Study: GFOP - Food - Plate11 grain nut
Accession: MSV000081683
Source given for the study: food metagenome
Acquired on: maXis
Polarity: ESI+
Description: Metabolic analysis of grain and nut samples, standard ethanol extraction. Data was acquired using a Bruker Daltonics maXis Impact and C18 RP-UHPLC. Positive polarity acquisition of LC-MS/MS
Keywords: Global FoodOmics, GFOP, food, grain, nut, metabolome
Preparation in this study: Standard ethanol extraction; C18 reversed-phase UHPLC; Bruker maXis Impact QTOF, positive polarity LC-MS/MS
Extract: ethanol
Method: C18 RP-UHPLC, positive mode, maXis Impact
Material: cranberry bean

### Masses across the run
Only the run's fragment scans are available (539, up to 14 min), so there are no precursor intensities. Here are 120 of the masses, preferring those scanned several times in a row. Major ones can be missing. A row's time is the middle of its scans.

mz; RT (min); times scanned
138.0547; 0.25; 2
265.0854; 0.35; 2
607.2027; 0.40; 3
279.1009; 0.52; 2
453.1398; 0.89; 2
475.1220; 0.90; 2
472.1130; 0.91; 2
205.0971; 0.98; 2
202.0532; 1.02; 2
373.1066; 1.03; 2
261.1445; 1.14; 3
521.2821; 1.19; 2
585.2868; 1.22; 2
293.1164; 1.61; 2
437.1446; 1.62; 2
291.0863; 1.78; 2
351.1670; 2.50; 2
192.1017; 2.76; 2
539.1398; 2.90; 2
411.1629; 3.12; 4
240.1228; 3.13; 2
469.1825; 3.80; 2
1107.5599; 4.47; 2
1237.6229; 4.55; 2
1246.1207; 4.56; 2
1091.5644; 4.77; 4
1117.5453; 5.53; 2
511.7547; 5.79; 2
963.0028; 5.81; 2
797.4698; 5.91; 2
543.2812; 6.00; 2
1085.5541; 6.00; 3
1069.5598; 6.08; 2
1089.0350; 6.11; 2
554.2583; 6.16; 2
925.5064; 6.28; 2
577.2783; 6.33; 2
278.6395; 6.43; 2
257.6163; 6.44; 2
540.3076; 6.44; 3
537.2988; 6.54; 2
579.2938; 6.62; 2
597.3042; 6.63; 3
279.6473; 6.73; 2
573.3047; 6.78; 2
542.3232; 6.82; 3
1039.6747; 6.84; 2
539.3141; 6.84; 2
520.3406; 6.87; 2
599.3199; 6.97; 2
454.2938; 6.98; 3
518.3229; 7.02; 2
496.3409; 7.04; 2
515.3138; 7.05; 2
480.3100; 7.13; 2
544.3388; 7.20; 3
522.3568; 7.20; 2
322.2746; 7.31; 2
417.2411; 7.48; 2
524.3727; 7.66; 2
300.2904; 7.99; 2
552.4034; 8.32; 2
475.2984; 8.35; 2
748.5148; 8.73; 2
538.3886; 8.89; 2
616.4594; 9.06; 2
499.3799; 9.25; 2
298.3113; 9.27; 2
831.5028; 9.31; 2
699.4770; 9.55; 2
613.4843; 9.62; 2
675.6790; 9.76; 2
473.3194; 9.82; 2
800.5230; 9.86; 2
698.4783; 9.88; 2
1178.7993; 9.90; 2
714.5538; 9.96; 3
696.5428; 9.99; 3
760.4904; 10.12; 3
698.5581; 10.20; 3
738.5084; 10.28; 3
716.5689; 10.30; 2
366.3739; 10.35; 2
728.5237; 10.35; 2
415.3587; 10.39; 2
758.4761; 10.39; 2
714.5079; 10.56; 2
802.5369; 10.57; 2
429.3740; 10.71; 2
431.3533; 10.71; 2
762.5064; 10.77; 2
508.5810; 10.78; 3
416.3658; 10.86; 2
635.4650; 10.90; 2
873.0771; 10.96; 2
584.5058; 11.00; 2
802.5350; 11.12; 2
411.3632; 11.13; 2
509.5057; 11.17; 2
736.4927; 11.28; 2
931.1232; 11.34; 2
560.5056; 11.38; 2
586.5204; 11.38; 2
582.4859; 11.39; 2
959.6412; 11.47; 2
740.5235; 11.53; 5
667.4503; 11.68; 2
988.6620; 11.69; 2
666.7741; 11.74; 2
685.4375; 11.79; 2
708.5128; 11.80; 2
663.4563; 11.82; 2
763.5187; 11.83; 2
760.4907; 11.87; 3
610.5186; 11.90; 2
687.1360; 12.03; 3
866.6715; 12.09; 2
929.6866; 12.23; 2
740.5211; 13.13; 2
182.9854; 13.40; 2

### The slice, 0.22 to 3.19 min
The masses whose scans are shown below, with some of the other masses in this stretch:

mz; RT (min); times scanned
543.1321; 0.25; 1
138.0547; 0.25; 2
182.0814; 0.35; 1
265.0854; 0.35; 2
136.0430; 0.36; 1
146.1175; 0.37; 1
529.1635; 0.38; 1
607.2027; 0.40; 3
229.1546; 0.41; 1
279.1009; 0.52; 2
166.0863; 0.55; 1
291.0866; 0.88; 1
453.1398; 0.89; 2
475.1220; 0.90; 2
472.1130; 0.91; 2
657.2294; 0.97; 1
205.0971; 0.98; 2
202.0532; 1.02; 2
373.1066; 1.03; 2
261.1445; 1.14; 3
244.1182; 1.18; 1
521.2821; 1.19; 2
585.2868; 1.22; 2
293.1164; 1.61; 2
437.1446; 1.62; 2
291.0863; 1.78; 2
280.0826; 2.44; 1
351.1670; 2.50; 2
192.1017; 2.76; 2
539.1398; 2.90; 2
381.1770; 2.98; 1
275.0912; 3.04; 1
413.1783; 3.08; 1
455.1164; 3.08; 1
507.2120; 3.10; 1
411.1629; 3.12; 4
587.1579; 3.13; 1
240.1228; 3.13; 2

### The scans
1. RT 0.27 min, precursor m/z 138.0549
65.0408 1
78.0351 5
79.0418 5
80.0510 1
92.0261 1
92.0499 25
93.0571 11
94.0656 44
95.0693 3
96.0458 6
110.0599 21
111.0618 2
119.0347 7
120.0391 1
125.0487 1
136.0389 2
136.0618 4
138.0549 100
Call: The ion is C7H8NO2+. (p = 1.00). Class: Pyridines and derivatives.
Fragment ions:
  79.0418: C5H5N+•
  92.0499: C6H6N+ loss of CH2O2
  93.0571: C6H7N+•
  94.0656: C6H8N+ loss of CO2
  110.0599: C6H8NO+ loss of CO
  138.0549: C7H8NO2+ (precursor)

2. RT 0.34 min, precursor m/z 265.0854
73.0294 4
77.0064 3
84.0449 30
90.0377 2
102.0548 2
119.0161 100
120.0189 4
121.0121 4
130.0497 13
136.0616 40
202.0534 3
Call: Likely Glutamyl-S-methylcysteine, CSCC(NC(=O)CCC(N)C(=O)O)C(=O)O (C9H16N2O5S, [M+H]+). (p = 0.71). Class: Carboxylic acids and derivatives.
Fragment ions:
  84.0449: C4H6NO+
  119.0161: C4H7O2S+ (*C(CSC)C(=O)O)
  130.0497: C5H8NO3+ (*C(=O)CCC(N)C(=O)O)
  136.0616: C4H10NO4+
Structure candidates for C9H16N2O5S [M+H]+, most likely first:
  Glutamyl-S-methylcysteine, CSCC(NC(=O)CCC(N)C(=O)O)C(=O)O, p=0.71
  none of these, p=0.29

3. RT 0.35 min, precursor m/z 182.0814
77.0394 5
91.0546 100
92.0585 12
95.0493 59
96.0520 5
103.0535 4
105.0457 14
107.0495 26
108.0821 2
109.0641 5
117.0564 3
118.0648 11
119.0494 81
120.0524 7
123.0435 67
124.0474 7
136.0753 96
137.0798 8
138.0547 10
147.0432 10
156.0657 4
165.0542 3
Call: C9H11NO3, seen as [M+H]+. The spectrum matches Tyrosine, NC(Cc1ccc(O)cc1)C(=O)O (MSI level 2). Class: Organic acids and derivatives / Carboxylic acids and derivatives.
Fragment ions:
  77.0394: C6H5+ phenyl
  91.0546: C7H7+ benzyl/tropylium
  95.0493: C6H7O+ (*c1ccc(O)cc1)
  103.0535: C8H7+ loss of CH5NO3
  107.0495: C7H7O+ hydroxybenzyl
  109.0641: C7H9O+ (*Cc1ccc(O)cc1)
  118.0648: C8H8N+ loss of CH2O2 + H2O
  119.0494: C8H7O+ loss of CH5NO2
  123.0435: C7H7O2+ loss of C2H5NO
  136.0753: C8H10NO+ tyrosine immonium
  165.0542: C9H9O3+ loss of NH3

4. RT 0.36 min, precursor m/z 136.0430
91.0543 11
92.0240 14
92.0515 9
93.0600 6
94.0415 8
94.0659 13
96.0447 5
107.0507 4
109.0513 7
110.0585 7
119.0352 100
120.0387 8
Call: Not annotated.

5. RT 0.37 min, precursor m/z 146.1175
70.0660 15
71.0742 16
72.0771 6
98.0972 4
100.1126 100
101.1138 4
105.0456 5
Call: The ion is C7H16NO2+. (p = 1.00). Class: Carboxylic acids and derivatives.
Fragment ions:
  70.0660: C4H8N+ loss of C3H8O2
  98.0972: C6H12N+ loss of CH4O2
  100.1126: C6H14N+ loss of CH2O2

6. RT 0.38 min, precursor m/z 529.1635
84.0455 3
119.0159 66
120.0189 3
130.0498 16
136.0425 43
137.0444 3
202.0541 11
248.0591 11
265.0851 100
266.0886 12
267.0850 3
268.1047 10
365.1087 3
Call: Appears at about the same time as scan 2, and together they fit one molecule, C9H16N2O5S, as [M+H]+ there and [2M+H]+ here. That would make the ion C18H33N4O10S2+.
Fragment ions:
  119.0159: C4H7O2S+
  130.0498: C5H8NO3+
  136.0425: C4H10NO2S+
  202.0541: C8H12NO3S+
  248.0591: C9H14NO5S+

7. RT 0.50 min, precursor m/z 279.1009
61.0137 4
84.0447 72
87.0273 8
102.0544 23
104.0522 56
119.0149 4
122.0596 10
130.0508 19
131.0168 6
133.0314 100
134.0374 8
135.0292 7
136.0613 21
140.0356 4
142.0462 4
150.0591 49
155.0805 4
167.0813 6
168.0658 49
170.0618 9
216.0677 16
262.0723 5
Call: [M+H]+ of C10H18N2O5S. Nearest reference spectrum gamma-Glutamylmethionine, CSCCC(N=C(O)CCC(N)C(=O)O)C(=O)O; the fit is partial, so an isomer is as likely. Belongs to Organic acids and derivatives > Carboxylic acids and derivatives.
Fragment ions:
  84.0447: C4H6NO+
  87.0273: C4H7S+
  102.0544: C4H8NO2+
  104.0522: C4H10NS+
  122.0596: C7H8NO+
  130.0508: C5H8NO3+
  131.0168: C5H7O2S+
  133.0314: C5H9O2S+
  150.0591: C5H12NO2S+
  168.0658: C8H10NO3+

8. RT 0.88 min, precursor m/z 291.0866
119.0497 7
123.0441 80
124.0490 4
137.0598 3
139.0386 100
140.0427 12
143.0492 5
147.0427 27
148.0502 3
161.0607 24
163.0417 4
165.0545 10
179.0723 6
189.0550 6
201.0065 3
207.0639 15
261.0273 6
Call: Level 2: epicatechin | C15H14O6 | [M+H]+ | Oc1cc(O)c2c(c1)OC(c1ccc(O)c(O)c1)C(O)C2 The isomer 3`,4,4`,5,7-Pentahydroxyflavan (Oc1cc(O)c2c(c1)OC(c1ccc(O)c(O)c1)CC2O) fits about as well. Belongs to Flavonoids.
Fragment ions:
  119.0497: C8H7O+
  123.0441: C7H7O2+
  139.0386: C7H7O3+
  143.0492: C10H7O+
  161.0607: C10H9O2+
  165.0545: C9H9O3+
  189.0550: C11H9O3+

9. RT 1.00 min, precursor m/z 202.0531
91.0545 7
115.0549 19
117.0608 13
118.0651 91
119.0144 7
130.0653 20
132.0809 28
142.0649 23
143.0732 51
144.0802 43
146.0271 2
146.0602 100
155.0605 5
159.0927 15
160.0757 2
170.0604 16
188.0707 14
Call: Low-mass fragments fit 91.0545 C7H7+.

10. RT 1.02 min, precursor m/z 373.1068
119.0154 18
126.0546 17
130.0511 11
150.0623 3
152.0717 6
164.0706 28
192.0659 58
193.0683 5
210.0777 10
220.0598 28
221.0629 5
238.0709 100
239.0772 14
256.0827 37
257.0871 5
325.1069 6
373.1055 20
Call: Low-mass fragments fit 152.0717 C8H10NO2+, 130.0511 C5H8NO3+.

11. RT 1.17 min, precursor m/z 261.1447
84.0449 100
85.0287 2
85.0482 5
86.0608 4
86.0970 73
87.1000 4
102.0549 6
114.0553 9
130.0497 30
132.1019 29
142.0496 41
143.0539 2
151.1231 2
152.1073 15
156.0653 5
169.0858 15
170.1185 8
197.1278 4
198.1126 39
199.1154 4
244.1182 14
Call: The ion is C11H21N2O5+. (p = 1.00). Class: Carboxylic acids and derivatives.
Fragment ions:
  84.0449: C4H6NO+
  86.0970: C5H12N+
  102.0549: C4H8NO2+
  114.0553: C5H8NO2+
  130.0497: C5H8NO3+
  132.1019: C6H14NO2+
  142.0496: C6H8NO3+
  152.1073: C9H14NO+
  156.0653: C7H10NO3+
  169.0858: C9H13O3+ loss of C2H8N2O2
  170.1185: C9H16NO2+ loss of C2H5NO3
  198.1126: C10H16NO3+ loss of CH5NO2
  244.1182: C11H18NO5+ loss of NH3

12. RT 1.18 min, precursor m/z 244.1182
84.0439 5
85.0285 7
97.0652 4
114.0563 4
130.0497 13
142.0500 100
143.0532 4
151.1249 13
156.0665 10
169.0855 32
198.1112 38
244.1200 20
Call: Likely formula C11H17NO5 ([M+H]+, ion C11H18NO5+). (p = 0.98). Class: Carboxylic acids and derivatives.
Fragment ions:
  84.0439: C4H6NO+
  85.0285: C4H5O2+
  130.0497: C5H8NO3+
  142.0500: C6H8NO3+
  156.0665: C7H10NO3+ loss of C4H8O2
  169.0855: C9H13O3+ loss of C2H5NO2
  244.1200: C11H18NO5+ (precursor)
Structure candidates, most likely first:
  CC(C)CC(C(=O)O)N1CC(C(=O)O)CC1=O as [M+H]+, p=0.33
  CC(C)CC(C(=O)O)N1C(=O)CCC1C(=O)O as [M+H]+ (in silico), p=0.04
  Leucinopine, CC(C)CC(NC(CCC(=O)O)C(=O)O)C(=O)O as [M+H-H2O]+, p=0.03
  none of these, p=0.60

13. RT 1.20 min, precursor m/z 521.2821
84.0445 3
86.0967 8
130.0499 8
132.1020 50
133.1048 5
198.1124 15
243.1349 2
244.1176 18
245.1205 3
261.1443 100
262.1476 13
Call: The ion is C22H41N4O10+. (p = 0.99). Class: Carboxylic acids and derivatives.
Fragment ions:
  86.0967: C5H12N+
  130.0499: C5H8NO3+
  132.1020: C6H14NO2+
  198.1124: C10H16NO3+
  244.1176: C11H18NO5+
  261.1443: C11H21N2O5+

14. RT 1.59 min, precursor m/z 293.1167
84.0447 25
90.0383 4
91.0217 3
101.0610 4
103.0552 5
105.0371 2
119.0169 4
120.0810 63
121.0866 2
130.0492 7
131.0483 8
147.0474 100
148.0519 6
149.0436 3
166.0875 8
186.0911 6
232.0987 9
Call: Formula candidates: C11H21N2O5S+, score 0.28. Low-mass fragments fit 130.0492 C5H8NO3+, 120.0810 C8H10N+, 84.0447 C4H6NO+. Commonly read as 120.0810 (phenylalanine immonium), 84.0447 (glutamate or glutamine fragment), though other structures fit.

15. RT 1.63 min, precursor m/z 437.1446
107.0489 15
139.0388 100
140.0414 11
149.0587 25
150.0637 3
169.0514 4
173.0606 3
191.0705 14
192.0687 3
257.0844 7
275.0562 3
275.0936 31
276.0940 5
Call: C21H24O10, [M+H]+, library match (level 2). SMILES OCC1OC(Oc2cc(O)c3c(c2)OC(c2ccc(O)cc2)C(O)C3)C(O)C(O)C1O Regioisomers cannot be ruled out by MS2. Compound class: Flavonoids.
Fragment ions:
  107.0489: C7H7O+
  139.0388: C7H7O3+
  173.0606: C11H9O2+
  191.0705: C11H11O3+

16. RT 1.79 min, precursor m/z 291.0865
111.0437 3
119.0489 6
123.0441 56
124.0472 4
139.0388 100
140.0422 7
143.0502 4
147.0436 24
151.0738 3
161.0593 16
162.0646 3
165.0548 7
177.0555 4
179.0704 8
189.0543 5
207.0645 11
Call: Neutral formula C15H14O6 ([M+H]+); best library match epicatechin, SMILES Oc1cc(O)c2c(c1)OC(c1ccc(O)c(O)c1)C(O)C2. Alternative with the same formula: 3`,4,4`,5,7-Pentahydroxyflavan (Oc1cc(O)c2c(c1)OC(c1ccc(O)c(O)c1)CC2O). Class: Flavonoids.
Fragment ions:
  111.0437: C6H7O2+
  119.0489: C8H7O+
  123.0441: C7H7O2+
  139.0388: C7H7O3+
  143.0502: C10H7O+
  147.0436: C9H7O2+
  161.0593: C10H9O2+
  165.0548: C9H9O3+
  177.0555: C10H9O3+
  179.0704: C10H11O3+
  189.0543: C11H9O3+
  207.0645: C11H11O4+ loss of C4H4O2

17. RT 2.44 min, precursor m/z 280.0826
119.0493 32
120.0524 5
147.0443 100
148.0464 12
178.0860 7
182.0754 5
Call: The ion is C13H14NO6+. (p = 0.99). Class: Carboxylic acids and derivatives.
Fragment ions:
  119.0493: C8H7O+
  147.0443: C9H7O2+
  178.0860: C10H12NO2+

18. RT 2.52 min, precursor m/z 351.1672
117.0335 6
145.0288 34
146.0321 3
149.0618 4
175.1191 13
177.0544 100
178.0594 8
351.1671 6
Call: Likely formula C16H22N4O5 ([M+H]+, ion C16H23N4O5+). (p = 0.99). Class: Carboxylic acids and derivatives.
Fragment ions:
  117.0335: C8H5O+
  145.0288: C9H5O2+
  175.1191: C6H15N4O2+
  177.0544: C10H9O3+
  351.1671: C16H23N4O5+ (precursor)
Structure candidates for C16H22N4O5 [M+H]+, most likely first:
  COc1cc(C=CC(=O)NC(CCCNC(=N)N)C(=O)O)ccc1O (in silico), p=0.20
  COc1ccc(C=CC(=O)NC(CCCN=C(N)N)C(=O)O)cc1O, p=0.06
  none of these, p=0.74

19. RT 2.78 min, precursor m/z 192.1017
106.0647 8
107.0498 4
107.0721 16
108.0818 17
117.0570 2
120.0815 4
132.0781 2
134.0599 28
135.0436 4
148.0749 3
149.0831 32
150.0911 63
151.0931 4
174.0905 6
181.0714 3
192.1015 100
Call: The ion is C11H14NO2+. (p = 1.00). Class: Pyridines and derivatives.
Fragment ions:
  106.0647: C7H8N+ loss of C4H6O2
  107.0498: C7H7O+ loss of C4H7NO
  108.0818: C7H10N+ loss of C4H4O2
  120.0815: C8H10N+ loss of C3H4O2
  134.0599: C8H8NO+ loss of C3H6O
  135.0436: C8H7O2+ loss of C3H7N
  149.0831: C9H11NO+•
  150.0911: C9H12NO+ loss of C2H2O
  192.1015: C11H14NO2+ (precursor)

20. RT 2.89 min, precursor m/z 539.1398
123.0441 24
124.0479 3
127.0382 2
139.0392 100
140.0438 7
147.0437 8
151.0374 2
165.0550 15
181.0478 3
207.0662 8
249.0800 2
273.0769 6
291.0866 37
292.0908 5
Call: The ion is C24H27O14+. (p = 0.98). Class: Flavonoids.
Fragment ions:
  123.0441: C7H7O2+
  139.0392: C7H7O3+
  147.0437: C9H7O2+
  165.0550: C9H9O3+
  207.0662: C11H11O4+
  273.0769: C15H13O5+
  291.0866: C15H15O6+

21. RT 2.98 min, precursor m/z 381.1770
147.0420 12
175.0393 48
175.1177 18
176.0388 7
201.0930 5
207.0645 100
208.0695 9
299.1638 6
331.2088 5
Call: Likely formula C17H24N4O6 ([M+H]+, ion C17H25N4O6+). (p = 1.00). Class: Carboxylic acids and derivatives.
Fragment ions:
  147.0420: C7H5N3O+•
  175.0393: C10H7O3+
Structure candidates for C17H24N4O6 [M+H]+, most likely first:
  COc1cc(C=CC(=O)NC(CCCNC(=N)N)C(=O)O)cc(OC)c1O (in silico), p=0.13
  none of these, p=0.87

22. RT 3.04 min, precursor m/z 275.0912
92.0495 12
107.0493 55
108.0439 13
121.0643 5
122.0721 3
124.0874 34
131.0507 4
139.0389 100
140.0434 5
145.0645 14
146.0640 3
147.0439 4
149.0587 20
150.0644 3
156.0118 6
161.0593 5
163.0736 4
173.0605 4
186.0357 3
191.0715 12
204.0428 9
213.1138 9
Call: [M+H]+ of C15H14O5: Afzelechin, Oc1ccc(C2Oc3cc(O)cc(O)c3CC2O)cc1, or an isomer much like it. (p = 0.94). Class: Flavonoids.
Fragment ions:
  107.0493: C7H7O+
  121.0643: C8H9O+
  139.0389: C7H7O3+
  145.0645: C10H9O+
  161.0593: C10H9O2+
  191.0715: C11H11O3+ loss of C4H4O2
Structure candidates for C15H14O5 [M+H]+, most likely first:
  Afzelechin, Oc1ccc(C2Oc3cc(O)cc(O)c3CC2O)cc1, p=0.42
  none of these, p=0.58

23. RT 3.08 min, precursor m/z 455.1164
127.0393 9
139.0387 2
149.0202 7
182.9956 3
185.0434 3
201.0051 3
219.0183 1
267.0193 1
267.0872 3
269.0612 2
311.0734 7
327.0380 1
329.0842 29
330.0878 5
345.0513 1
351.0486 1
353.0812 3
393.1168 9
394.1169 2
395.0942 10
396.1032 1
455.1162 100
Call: C18H24O12, seen as [M+Na]+. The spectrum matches Licoagroside B, Cc1occc(=O)c1OC1OC(COC(=O)CC(C)(O)CC(=O)O)C(O)C(O)C1O (MSI level 2). Stereochemistry is not determined. Compound class: Lipids and lipid-like molecules / Saccharolipids.
Fragment ions:
  127.0393: C6H7O3+
  149.0202: C6H6NaO3+
  185.0434: C6H10NaO5+
  267.0872: C13H15O6+
  311.0734: C12H16NaO8+
  329.0842: C12H18NaO9+
  393.1168: C17H22NaO9+ loss of CH2O3
  395.0942: C16H20NaO10+ loss of C2H4O2
  455.1162: C18H24NaO12+ (precursor)

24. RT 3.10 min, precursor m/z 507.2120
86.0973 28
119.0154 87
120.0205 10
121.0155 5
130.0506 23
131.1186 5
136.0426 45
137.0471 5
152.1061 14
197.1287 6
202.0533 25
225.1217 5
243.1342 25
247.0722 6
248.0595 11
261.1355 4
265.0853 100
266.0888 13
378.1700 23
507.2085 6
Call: Likely formula C20H34N4O9S ([M+H]+, ion C20H35N4O9S+). (p = 0.98). Class: Carboxylic acids and derivatives.
Fragment ions:
  86.0973: C5H12N+
  119.0154: C4H7O2S+
  121.0155: C4HN4O+
  130.0506: C5H8NO3+
  131.1186: C6H15N2O+
  136.0426: C4H10NO2S+
  152.1061: C7H12N4+•
  197.1287: C10H17N2O2+
  202.0533: C8H12NO3S+
  243.1342: C11H19N2O4+
  248.0595: C9H14NO5S+
  261.1355: C13H17N4O2+
  378.1700: C15H28N3O6S+
  507.2085: C20H35N4O9S+ (precursor)
Structure candidates for C20H34N4O9S [M+H]+, most likely first:
  CSCC(NC(=O)CCC(NC(=O)C(CC(C)C)NC(=O)CCC(N)C(=O)O)C(=O)O)C(=O)O (in silico), p=0.18
  none of these, p=0.82

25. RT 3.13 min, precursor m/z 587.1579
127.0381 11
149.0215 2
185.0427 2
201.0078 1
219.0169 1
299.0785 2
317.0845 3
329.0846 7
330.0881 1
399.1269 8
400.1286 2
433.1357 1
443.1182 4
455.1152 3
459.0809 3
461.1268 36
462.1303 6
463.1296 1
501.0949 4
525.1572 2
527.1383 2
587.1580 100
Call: [M+Na]+ of C23H32O16; a weak lead is Cc1occc(=O)c1OC1OC(COC(=O)CC(C)(O)CC(=O)O)C(O)C(O)C1OC1OCC(O)(CO)C1O or something close to it. (p = 0.66). Class: Saccharolipids.
Fragment ions:
  149.0215: C6H6NaO3+
  185.0427: C6H10NaO5+
  299.0785: C13H15O8+
  317.0845: C11H18NaO9+
  329.0846: C12H18NaO9+
  455.1152: C18H24NaO12+
  461.1268: C17H26NaO13+
  525.1572: C22H30NaO13+ loss of CH2O3
  527.1383: C21H28NaO14+ loss of C2H4O2
  587.1580: C23H32NaO16+ (precursor)

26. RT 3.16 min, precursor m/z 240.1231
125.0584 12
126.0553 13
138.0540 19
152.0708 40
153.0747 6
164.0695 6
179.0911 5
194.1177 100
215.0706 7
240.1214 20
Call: Likely formula C12H17NO4 ([M+H]+, ion C12H18NO4+). (p = 0.95). Class: Carboxylic acids and derivatives.
Fragment ions:
  126.0553: C6H8NO2+
  152.0708: C8H10NO2+ loss of C4H8O2
  194.1177: C11H16NO2+ loss of CH2O2
  240.1214: C12H18NO4+ (precursor)
Structure candidates for C12H17NO4 [M+H]+, most likely first:
  Cc1c(O)c(=O)ccn1C(CC(C)C)C(=O)O, p=0.14
  Cc1cc(O)cc(=O)n1C(CC(C)C)C(=O)O, p=0.10
  CCC(C)C(C(=O)O)n1ccc(=O)c(O)c1C, p=0.04
  none of these, p=0.72

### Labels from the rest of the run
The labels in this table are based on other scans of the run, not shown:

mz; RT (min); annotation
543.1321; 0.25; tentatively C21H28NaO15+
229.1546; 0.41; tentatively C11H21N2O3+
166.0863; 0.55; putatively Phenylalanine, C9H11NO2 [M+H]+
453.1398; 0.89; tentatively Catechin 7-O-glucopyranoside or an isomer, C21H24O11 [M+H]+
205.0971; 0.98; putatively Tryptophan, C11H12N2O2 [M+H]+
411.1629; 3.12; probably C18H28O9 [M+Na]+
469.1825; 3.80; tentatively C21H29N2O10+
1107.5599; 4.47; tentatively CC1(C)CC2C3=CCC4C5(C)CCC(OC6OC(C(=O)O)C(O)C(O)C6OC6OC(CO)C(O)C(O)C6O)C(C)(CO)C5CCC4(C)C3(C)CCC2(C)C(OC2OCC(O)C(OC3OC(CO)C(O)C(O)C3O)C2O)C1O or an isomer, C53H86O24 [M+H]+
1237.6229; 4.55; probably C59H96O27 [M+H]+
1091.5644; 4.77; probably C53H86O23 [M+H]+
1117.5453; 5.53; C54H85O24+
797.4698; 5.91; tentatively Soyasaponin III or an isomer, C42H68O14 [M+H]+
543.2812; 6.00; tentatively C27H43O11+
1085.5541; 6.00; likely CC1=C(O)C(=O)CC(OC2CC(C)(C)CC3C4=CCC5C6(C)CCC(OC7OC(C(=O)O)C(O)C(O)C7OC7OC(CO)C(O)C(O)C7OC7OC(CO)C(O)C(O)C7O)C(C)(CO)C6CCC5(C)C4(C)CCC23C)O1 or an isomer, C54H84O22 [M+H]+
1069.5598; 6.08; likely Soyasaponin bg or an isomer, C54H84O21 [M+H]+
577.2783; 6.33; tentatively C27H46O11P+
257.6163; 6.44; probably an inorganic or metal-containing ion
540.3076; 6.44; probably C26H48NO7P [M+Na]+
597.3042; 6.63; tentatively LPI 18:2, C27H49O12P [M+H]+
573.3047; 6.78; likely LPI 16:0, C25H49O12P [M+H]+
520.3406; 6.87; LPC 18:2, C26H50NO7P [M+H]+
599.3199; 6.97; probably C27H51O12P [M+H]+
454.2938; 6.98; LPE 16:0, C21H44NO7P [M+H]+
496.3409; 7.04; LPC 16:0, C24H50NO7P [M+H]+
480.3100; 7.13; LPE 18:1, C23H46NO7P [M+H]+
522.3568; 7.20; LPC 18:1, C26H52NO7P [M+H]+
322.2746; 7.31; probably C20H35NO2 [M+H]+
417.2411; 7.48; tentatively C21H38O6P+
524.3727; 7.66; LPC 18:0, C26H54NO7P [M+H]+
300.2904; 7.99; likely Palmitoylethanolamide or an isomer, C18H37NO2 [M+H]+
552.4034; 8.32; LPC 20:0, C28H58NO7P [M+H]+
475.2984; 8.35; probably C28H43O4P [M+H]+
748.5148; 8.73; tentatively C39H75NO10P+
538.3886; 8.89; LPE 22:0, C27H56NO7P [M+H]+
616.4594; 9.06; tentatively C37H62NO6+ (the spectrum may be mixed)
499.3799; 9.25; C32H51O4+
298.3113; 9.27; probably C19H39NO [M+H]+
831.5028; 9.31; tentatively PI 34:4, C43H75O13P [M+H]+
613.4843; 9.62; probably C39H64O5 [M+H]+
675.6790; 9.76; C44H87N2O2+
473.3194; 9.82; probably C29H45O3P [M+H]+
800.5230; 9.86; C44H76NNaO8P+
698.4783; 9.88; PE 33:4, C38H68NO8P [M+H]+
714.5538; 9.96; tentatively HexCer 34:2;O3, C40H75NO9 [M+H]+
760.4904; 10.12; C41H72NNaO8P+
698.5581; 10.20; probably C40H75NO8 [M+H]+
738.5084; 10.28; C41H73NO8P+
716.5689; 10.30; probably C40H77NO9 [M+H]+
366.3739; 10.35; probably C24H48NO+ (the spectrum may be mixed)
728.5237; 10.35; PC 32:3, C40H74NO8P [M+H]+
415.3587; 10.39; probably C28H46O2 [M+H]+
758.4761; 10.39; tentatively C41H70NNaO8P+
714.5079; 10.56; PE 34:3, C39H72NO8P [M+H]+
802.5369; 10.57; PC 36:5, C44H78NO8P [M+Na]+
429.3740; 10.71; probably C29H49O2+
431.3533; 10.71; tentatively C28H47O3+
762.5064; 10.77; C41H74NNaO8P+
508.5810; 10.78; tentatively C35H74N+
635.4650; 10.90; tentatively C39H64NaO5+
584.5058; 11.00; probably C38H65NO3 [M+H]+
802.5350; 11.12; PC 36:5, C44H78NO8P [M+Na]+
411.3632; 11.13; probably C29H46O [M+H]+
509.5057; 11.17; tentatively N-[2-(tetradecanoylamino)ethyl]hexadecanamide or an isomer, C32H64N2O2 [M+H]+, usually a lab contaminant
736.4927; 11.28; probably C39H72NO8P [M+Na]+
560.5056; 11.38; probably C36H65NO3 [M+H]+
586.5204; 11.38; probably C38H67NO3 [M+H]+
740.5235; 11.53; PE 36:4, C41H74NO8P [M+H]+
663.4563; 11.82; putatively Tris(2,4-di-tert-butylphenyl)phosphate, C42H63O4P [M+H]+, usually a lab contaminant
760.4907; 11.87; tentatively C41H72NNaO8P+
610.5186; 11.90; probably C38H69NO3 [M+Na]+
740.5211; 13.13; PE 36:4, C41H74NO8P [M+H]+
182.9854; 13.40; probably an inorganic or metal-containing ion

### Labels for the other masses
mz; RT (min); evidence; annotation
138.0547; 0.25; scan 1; C7H8NO2+
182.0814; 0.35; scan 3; putatively Tyrosine, C9H11NO3 [M+H]+
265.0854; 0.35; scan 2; likely Glutamyl-S-methylcysteine, C9H16N2O5S [M+H]+
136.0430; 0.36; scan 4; unknown
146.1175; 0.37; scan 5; C7H16NO2+
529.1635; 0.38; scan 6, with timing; probably [2M+H]+ of the molecule that gives 265.0854 (likely Glutamyl-S-methylcysteine)
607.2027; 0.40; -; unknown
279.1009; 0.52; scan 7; tentatively gamma-Glutamylmethionine or an isomer, C10H18N2O5S [M+H]+
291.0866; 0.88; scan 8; putatively epicatechin or an isomer, C15H14O6 [M+H]+
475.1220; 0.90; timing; probably [M+Na]+ of the molecule that gives 453.1398 (tentatively Catechin 7-O-glucopyranoside or an isomer)
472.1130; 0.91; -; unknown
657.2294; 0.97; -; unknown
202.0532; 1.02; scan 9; unknown
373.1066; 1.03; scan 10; unknown
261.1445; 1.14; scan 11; C11H21N2O5+
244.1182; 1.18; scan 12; probably C11H17NO5 [M+H]+
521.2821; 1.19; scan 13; C22H41N4O10+
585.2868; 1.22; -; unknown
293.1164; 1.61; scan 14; unknown
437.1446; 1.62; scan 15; putatively OCC1OC(Oc2cc(O)c3c(c2)OC(c2ccc(O)cc2)C(O)C3)C(O)C(O)C1O or an isomer, C21H24O10 [M+H]+
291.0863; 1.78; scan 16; putatively epicatechin or an isomer, C15H14O6 [M+H]+
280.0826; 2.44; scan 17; C13H14NO6+
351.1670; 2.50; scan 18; probably C16H22N4O5 [M+H]+
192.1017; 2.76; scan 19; C11H14NO2+
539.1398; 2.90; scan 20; C24H27O14+
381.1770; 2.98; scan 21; probably C17H24N4O6 [M+H]+
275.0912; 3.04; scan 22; Afzelechin or an isomer, C15H14O5 [M+H]+
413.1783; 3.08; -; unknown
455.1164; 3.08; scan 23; putatively Licoagroside B or an isomer, C18H24O12 [M+Na]+
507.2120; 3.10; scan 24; probably C20H34N4O9S [M+H]+
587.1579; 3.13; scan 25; tentatively Cc1occc(=O)c1OC1OC(COC(=O)CC(C)(O)CC(=O)O)C(O)C(O)C1OC1OCC(O)(CO)C1O or an isomer, C23H32O16 [M+Na]+
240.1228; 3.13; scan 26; probably C12H17NO4 [M+H]+
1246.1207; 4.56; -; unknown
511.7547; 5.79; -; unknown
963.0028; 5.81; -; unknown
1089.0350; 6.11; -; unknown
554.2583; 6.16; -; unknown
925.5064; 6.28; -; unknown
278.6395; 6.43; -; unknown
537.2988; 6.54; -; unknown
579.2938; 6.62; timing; probably [M+H-H2O]+ of the molecule that gives 597.3042 (tentatively LPI 18:2)
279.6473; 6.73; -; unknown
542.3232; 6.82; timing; probably [M+Na]+ of the molecule that gives 520.3406 (LPC 18:2)
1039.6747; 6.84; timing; probably [2M+H]+ of the molecule that gives 520.3406 (LPC 18:2)
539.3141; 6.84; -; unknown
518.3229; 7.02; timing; probably [M+Na]+ of the molecule that gives 496.3409 (LPC 16:0)
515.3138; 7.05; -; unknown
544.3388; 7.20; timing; probably [M+Na]+ of the molecule that gives 522.3568 (LPC 18:1)
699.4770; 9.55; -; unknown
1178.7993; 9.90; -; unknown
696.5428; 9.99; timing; probably [M+H-H2O]+ of the molecule that gives 714.5538 (tentatively HexCer 34:2;O3)
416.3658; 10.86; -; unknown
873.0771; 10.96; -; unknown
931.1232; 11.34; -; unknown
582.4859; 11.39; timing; probably [M+Na]+ of the molecule that gives 560.5056 (C36H65NO3)
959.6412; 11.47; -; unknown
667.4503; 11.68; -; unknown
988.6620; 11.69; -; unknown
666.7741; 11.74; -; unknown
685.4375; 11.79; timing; probably [M+Na]+ of the molecule that gives 663.4563 (putatively Tris(2,4-di-tert-butylphenyl)phosphate), usually a lab contaminant
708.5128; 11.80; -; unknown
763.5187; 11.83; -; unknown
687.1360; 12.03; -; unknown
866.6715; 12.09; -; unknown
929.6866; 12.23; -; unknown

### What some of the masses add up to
- At 0.35 min, 2 masses probably come from one molecule, likely Glutamyl-S-methylcysteine (C9H16N2O5S): 265.0854 [M+H]+ and 529.1635 [2M+H]+.
- At 0.89 min, 2 masses probably come from one molecule, tentatively Catechin 7-O-glucopyranoside or an isomer (C21H24O11): 453.1398 [M+H]+ and 475.1220 [M+Na]+.
- At 6.63 min, 2 masses probably come from one molecule, tentatively LPI 18:2 (C27H49O12P): 597.3042 [M+H]+ and 579.2938 [M+H-H2O]+.
- At 6.87 min, 3 masses probably come from one molecule, LPC 18:2 (C26H50NO7P): 520.3406 [M+H]+, 542.3232 [M+Na]+ and 1039.6747 [2M+H]+.
- At 7.04 min, 2 masses probably come from one molecule, LPC 16:0 (C24H50NO7P): 496.3409 [M+H]+ and 518.3229 [M+Na]+.
- At 7.20 min, 2 masses probably come from one molecule, LPC 18:1 (C26H52NO7P): 522.3568 [M+H]+ and 544.3388 [M+Na]+.
- At 9.96 min, 2 masses probably come from one molecule, tentatively HexCer 34:2;O3 (C40H75NO9): 714.5538 [M+H]+ and 696.5428 [M+H-H2O]+.
- At 11.38 min, 2 masses probably come from one molecule, C36H65NO3: 560.5056 [M+H]+ and 582.4859 [M+Na]+.
- At 11.82 min, 2 masses probably come from one molecule, putatively Tris(2,4-di-tert-butylphenyl)phosphate (C42H63O4P), usually a lab contaminant: 663.4563 [M+H]+ and 685.4375 [M+Na]+.